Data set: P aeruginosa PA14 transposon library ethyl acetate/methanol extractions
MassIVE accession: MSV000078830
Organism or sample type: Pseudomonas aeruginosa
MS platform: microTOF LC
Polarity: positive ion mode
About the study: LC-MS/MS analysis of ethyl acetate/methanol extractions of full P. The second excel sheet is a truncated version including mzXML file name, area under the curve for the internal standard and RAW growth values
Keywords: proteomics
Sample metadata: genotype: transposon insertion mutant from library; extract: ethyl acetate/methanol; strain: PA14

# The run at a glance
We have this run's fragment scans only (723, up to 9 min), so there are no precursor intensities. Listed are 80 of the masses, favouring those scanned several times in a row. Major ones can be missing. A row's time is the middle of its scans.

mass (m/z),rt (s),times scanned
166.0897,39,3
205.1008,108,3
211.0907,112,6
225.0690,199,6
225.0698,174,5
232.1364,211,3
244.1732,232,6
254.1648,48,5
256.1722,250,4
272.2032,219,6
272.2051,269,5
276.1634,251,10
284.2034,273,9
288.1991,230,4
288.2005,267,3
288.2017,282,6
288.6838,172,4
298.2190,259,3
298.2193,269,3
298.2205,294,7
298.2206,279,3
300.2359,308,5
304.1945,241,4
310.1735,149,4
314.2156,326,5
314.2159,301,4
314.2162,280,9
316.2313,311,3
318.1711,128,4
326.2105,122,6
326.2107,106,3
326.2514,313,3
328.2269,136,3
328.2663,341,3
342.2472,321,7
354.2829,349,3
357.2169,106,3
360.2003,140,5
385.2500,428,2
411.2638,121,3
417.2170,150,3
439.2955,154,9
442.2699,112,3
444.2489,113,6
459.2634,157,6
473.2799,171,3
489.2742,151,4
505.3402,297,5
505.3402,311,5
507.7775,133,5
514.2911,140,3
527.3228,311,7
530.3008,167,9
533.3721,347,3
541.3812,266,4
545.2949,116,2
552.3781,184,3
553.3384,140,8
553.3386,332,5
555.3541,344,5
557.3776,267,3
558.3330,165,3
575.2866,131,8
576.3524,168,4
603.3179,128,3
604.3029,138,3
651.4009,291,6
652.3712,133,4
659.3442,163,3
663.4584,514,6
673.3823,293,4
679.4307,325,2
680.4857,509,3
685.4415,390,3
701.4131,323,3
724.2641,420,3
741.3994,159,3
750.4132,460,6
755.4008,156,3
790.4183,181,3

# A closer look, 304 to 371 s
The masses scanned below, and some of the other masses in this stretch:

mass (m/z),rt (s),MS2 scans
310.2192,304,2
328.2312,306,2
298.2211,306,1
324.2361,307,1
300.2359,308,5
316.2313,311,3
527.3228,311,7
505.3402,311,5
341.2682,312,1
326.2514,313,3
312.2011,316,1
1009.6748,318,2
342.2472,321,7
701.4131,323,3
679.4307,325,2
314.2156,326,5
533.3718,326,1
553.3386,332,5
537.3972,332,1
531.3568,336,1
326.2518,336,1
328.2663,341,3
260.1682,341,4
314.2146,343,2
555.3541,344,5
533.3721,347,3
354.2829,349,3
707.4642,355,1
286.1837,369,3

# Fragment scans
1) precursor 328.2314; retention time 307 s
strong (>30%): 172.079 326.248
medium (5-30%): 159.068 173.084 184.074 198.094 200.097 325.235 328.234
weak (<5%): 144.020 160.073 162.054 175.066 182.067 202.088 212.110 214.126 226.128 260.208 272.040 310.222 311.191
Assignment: Best ion formula, uncertain: C21H30NO2+. This scan alone may not settle the call. Some main peaks are unassigned, so the spectrum may be mixed.

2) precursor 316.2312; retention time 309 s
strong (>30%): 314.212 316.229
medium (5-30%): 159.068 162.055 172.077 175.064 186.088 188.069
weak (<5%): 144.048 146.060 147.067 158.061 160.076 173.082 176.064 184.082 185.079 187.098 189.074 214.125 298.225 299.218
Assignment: C20H30NO2+; most likely C20H29NO2 as [M+H]+. No structure assigned. Estimated probability 0.96. Class: Quinolines and derivatives.
Structure candidates for C20H29NO2 [M+H]+, most likely first:
- 1-hydroxy-2-undecylquinolin-4-one, CCCCCCCCCCCc1cc(=O)c2ccccc2n1O: 46%
- 3-hydroxy-2-undecyl-1H-quinolin-4-one, CCCCCCCCCCCc1[nH]c2ccccc2c(=O)c1O: 6%
- 2-decyl-1-hydroxy-3-methylquinolin-4-one, CCCCCCCCCCc1c(C)c(=O)c2ccccc2n1O: 4%
- something else: 44%
Peaks:
- 146.060 C9H8NO+
- 158.061 C10H8NO+
- 160.076 C10H10NO+
- 162.055 C9H8NO2+
- 172.077 C11H10NO+
- 188.069 C11H10NO2+
- 214.125 C14H16NO+
- 316.229 C20H30NO2+ precursor

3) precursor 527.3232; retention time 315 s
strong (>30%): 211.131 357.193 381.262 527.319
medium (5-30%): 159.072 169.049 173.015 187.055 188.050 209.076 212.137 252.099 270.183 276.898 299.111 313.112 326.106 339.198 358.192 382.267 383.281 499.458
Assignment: [M+Na]+ of C26H48O9; a weak lead is Rha-C10-C10, CCCCCCCC(CC(=O)O)OC(=O)CC(CCCCCCC)OC1OC(C)C(O)C(O)C1O or something close to it. Estimated probability 0.51.
Peaks:
- 169.049 C8H9O4+
- 209.076 C9H14NaO4+
- 299.111 C12H20NaO7+
- 339.198 C15H31O8+
- 357.193 C18H29O7+
- 527.319 C26H48NaO9+ precursor

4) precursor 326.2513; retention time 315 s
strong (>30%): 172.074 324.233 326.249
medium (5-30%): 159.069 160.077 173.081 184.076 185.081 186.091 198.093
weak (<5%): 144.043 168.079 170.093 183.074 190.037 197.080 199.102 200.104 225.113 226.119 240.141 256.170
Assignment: C22H32NO+; most likely C22H31NO as [M+H]+. No structure assigned. Estimated probability 0.98. Class: Quinolines and derivatives.
Peaks:
- 160.077 C10H10NO+
- 172.074 C11H10NO+
- 184.076 C12H10NO+
- 186.091 C12H12NO+
- 198.093 C13H12NO+
- 240.141 C16H18NO+ (C6H14 lost)
- 326.249 C22H32NO+ precursor

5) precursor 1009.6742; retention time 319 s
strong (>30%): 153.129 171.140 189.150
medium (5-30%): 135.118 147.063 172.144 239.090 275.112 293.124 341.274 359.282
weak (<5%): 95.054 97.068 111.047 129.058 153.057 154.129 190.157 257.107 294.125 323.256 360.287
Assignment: [2M+H]+ of C26H48O9; a weak lead is Rha-C10-C10, CCCCCCCC(CC(=O)O)OC(=O)CC(CCCCCCC)OC1OC(C)C(O)C(O)C1O or something close to it. Estimated probability 0.65. Class: Fatty Acyls. Another ion of the same compound would help confirm this.
Peaks:
- 135.118 C10H15+
- 147.063 C6H11O4+
- 153.129 C10H17O+
- 171.140 C10H19O2+
- 189.150 C10H21O3+
- 239.090 C12H15O5+
- 275.112 C12H19O7+
- 293.124 C12H21O8+
- 359.282 C20H39O5+

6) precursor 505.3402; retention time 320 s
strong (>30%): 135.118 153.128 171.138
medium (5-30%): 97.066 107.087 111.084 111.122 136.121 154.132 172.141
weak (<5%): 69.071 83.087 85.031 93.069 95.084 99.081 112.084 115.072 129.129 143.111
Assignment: Elutes with scan 3, and together they fit one molecule, C26H48O9, as [M+Na]+ there and [M+H]+ here. [M+H]+ of C26H48O9; probably Rha-C10-C10, CCCCCCCC(CC(=O)O)OC(=O)CC(CCCCCCC)OC1OC(C)C(O)C(O)C1O or a near isomer. Estimated probability 0.78. Class: Fatty Acyls.
Peaks:
- 97.066 C6H9O+
- 107.087 C8H11+
- 135.118 C10H15+
- 153.128 C10H17O+
- 171.138 C10H19O2+

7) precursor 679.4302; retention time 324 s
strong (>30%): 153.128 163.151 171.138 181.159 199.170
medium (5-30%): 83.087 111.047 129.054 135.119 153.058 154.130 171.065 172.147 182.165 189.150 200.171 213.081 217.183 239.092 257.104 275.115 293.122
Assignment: [M+H]+ of C34H62O13; a weak lead is CCCCCCCCCC(CC(=O)OC(CCCCCCC)CC(=O)O)OC1OC(C)C(O)C(O)C1OC1OC(C)C(O)C(O)C1O or something close to it. Estimated probability 0.52. Class: Fatty Acyls.
Structure candidates for C34H62O13 [M+H]+, most likely first:
- CCCCCCCCCC(CC(=O)OC(CCCCCCC)CC(=O)O)OC1OC(C)C(O)C(O)C1OC1OC(C)C(O)C(O)C1O: 18%
- CCCCCCCCCC(CC(=O)O)OC(=O)CC(CCCCCCC)OC1OC(C)C(O)C(O)C1OC1OC(C)C(O)C(O)C1O: 14%
- something else: 68%
Peaks:
- 83.087 C6H11+
- 129.054 C6H9O3+
- 153.128 C10H17O+
- 171.065 C8H11O4+
- 171.138 C10H19O2+
- 181.159 C12H21O+
- 189.150 C10H21O3+
- 199.170 C12H23O2+
- 239.092 C12H15O5+
- 257.104 C12H17O6+
- 275.115 C12H19O7+
- 293.122 C12H21O8+

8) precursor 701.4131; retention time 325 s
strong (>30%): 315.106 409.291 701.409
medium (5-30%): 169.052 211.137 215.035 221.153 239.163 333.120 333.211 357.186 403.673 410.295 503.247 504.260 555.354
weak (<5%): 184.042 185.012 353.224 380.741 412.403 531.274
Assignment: Appears at about the same time as scan 7, and the two masses fit one molecule, C34H62O13, as [M+H]+ there and [M+Na]+ here. From this scan alone: [M+Na]+ of C34H62O13; a weak lead is CCCCCCCCCC(CC(=O)O)OC(=O)CC(CCCCCCC)OC1OC(C)C(O)C(O)C1OC1OC(C)C(O)C(O)C1O or something close to it. Estimated probability 0.52. Class: Fatty Acyls.
Structure candidates for C34H62O13 [M+Na]+, most likely first:
- CCCCCCCCCC(CC(=O)O)OC(=O)CC(CCCCCCC)OC1OC(C)C(O)C(O)C1OC1OC(C)C(O)C(O)C1O: 38%
- something else: 62%
Peaks:
- 215.035 C12H7O4+
- 333.120 C14H21O9+
- 701.409 C34H62NaO13+ precursor

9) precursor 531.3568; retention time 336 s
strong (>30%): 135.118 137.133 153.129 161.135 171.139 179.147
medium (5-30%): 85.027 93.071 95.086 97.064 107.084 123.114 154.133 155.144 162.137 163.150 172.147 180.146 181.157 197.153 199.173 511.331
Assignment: C28H51O9+; most likely C28H50O9 as [M+H]+. No structure assigned. Estimated probability 0.91. Class: Fatty Acyls.
Peaks:
- 85.027 C4H5O2+
- 93.071 C7H9+
- 95.086 C7H11+
- 97.064 C6H9O+
- 107.084 C8H11+
- 135.118 C10H15+
- 137.133 C10H17+
- 153.129 C10H17O+
- 155.144 C10H19O+
- 171.139 C10H19O2+
- 181.157 C12H21O+
- 197.153 C12H21O2+

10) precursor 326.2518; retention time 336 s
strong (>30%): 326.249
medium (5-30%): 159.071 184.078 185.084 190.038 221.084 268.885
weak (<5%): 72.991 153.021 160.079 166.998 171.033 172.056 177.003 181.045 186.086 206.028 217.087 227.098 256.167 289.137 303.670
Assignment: Best ion formula, uncertain: C22H32NO+. This scan alone may not settle the call.

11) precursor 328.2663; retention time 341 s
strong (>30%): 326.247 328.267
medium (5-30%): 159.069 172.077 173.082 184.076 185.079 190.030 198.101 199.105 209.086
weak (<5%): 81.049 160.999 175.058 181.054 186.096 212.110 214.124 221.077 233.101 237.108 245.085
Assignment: Best ion formula, uncertain: C22H34NO+. This scan alone may not settle the call.

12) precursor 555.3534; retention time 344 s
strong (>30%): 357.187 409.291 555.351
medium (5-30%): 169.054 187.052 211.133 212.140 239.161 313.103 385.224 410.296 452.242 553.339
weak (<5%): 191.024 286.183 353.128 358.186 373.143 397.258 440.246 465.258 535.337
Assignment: Best ion formula, uncertain: C28H52NaO9+. This scan alone may not settle the call. Estimated probability 0.72.
Structure candidates for C28H52O9 [M+Na]+, most likely first:
- CCCCCCCCCC(CC(=O)O)OC(=O)CC(CCCCCCC)OC1OC(C)C(O)C(O)C1O: 26%
- CCCCCCCCCC(CC(=O)OC(CCCCCCC)CC(=O)O)OC1OC(C)C(O)C(O)C1O: 9%
- something else: 65%
Peaks:
- 211.133 C12H19O3+
- 373.143 C15H26NaO9+
- 409.291 C22H42NaO5+
- 555.351 C28H52NaO9+ precursor

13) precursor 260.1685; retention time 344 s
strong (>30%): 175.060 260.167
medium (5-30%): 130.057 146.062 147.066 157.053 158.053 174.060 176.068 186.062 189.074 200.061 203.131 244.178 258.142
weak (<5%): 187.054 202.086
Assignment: Reads as calcium adduct ion (CaC15H26N+). This scan alone may not settle the call. Estimated probability 0.67.

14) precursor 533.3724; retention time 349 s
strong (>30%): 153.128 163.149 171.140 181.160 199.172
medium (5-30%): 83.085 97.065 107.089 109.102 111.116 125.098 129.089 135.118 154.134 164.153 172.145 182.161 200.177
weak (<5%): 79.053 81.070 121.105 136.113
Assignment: [M+H]+ of C28H52O9; a weak lead is CCCCCCCCCC(CC(=O)OC(CCCCCCC)CC(=O)O)OC1OC(C)C(O)C(O)C1O or something close to it. Estimated probability 0.52. Class: Fatty Acyls.
Structure candidates for C28H52O9 [M+H]+, most likely first:
- CCCCCCCCCC(CC(=O)OC(CCCCCCC)CC(=O)O)OC1OC(C)C(O)C(O)C1O: 26%
- CCCCCCCCCC(CC(=O)O)OC(=O)CC(CCCCCCC)OC1OC(C)C(O)C(O)C1O: 18%
- something else: 56%
Peaks:
- 79.053 C6H7+
- 81.070 C6H9+
- 83.085 C6H11+
- 97.065 C6H9O+
- 109.102 C8H13+
- 111.116 C8H15+
- 129.089 C7H13O2+
- 135.118 C10H15+
- 153.128 C10H17O+
- 163.149 C12H19+
- 171.140 C10H19O2+
- 181.160 C12H21O+

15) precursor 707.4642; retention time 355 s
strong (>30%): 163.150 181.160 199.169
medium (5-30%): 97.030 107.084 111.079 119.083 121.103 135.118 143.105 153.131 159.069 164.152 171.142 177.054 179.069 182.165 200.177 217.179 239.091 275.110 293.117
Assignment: Best ion formula, uncertain: C36H67O13+. This scan alone may not settle the call. Estimated probability 0.72.
Structure candidates for C36H66O13 [M+H]+, most likely first:
- CCCCCCCCCC(CC(=O)O)OC(=O)CC(CCCCCCCCC)OC1OC(C)C(O)C(O)C1OC1OC(C)C(O)C(O)C1O: 13%
- something else: 87%
Peaks:
- 97.030 C5H5O2+
- 107.084 C8H11+
- 111.079 C7H11O+
- 135.118 C10H15+
- 143.105 C8H15O2+
- 163.150 C12H19+
- 177.054 C10H9O3+
- 179.069 C10H11O3+
- 181.160 C12H21O+
- 199.169 C12H23O2+
- 217.179 C12H25O3+
- 239.091 C12H15O5+
- 293.117 C19H17O3+

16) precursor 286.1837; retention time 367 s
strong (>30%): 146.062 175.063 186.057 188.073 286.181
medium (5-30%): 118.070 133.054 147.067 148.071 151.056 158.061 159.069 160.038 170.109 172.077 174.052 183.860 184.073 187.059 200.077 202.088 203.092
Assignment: Best ion formula, uncertain: C18H24NO2+. This scan alone may not settle the call. Estimated probability 0.79.
Peaks:
- 158.061 C10H8NO+
- 160.038 C9H6NO2+
- 172.077 C11H10NO+
- 186.057 C11H8NO2+
- 202.088 C12H12NO2+ (C6H12 lost)
- 286.181 C18H24NO2+ precursor

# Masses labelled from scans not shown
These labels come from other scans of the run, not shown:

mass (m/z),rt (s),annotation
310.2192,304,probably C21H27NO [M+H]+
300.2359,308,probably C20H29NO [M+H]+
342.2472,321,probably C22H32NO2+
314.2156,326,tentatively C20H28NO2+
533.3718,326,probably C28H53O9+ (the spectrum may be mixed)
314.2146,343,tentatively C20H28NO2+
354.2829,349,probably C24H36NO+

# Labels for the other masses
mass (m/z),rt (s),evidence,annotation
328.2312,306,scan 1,tentatively C21H30NO2+ (the spectrum may be mixed)
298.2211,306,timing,probably [M+H-H2O]+ of the molecule that gives 316.2313 (C20H29NO2)
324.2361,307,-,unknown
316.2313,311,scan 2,probably C20H29NO2 [M+H]+
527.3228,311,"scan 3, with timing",probably [M+Na]+ of the molecule that gives 505.3402 (likely Rha-C10-C10 or an isomer)
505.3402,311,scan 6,"likely Rha-C10-C10 or an isomer, C26H48O9 [M+H]+"
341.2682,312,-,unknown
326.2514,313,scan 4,probably C22H31NO [M+H]+
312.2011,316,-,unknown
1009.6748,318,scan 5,"tentatively Rha-C10-C10 or an isomer, C26H48O9 [2M+H]+"
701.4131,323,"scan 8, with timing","tentatively CCCCCCCCCC(CC(=O)O)OC(=O)CC(CCCCCCC)OC1OC(C)C(O)C(O)C1OC1OC(C)C(O)C(O)C1O or an isomer, C34H62O13 [M+Na]+, though it may just be [M+Na]+ of the molecule that gives 679.4307 (C34H62O13)"
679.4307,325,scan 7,"tentatively CCCCCCCCCC(CC(=O)OC(CCCCCCC)CC(=O)O)OC1OC(C)C(O)C(O)C1OC1OC(C)C(O)C(O)C1O or an isomer, C34H62O13 [M+H]+"
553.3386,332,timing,probably [M+Na]+ of the molecule that gives 531.3568 (C28H50O9)
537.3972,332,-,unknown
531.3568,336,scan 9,probably C28H50O9 [M+H]+
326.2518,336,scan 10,tentatively C22H32NO+
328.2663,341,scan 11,tentatively C22H34NO+
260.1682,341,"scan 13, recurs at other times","probably a calcium adduct ion (perhaps background, or a peak's tail)"
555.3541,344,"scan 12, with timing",probably [M+Na]+ of the molecule that gives 533.3721 (C28H52O9)
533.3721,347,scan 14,"tentatively CCCCCCCCCC(CC(=O)OC(CCCCCCC)CC(=O)O)OC1OC(C)C(O)C(O)C1O or an isomer, C28H52O9 [M+H]+"
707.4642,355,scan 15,tentatively C36H67O13+
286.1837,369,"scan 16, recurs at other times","tentatively C18H24NO2+ (perhaps background, or a peak's tail)"

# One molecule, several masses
- At 311 s, 2 masses probably come from one molecule, C20H29NO2: 316.2313 [M+H]+ and 298.2211 [M+H-H2O]+.
- At 311 s, 2 masses probably come from one molecule, likely Rha-C10-C10 or an isomer (C26H48O9): 505.3402 [M+H]+ and 527.3228 [M+Na]+.
- At 336 s, 2 masses probably come from one molecule, C28H50O9: 531.3568 [M+H]+ and 553.3386 [M+Na]+.
- At 347 s, 2 masses probably come from one molecule, tentatively CCCCCCCCCC(CC(=O)OC(CCCCCCC)CC(=O)O)OC1OC(C)C(O)C(O)C1O or an isomer (C28H52O9): 533.3721 [M+H]+ and 555.3541 [M+Na]+.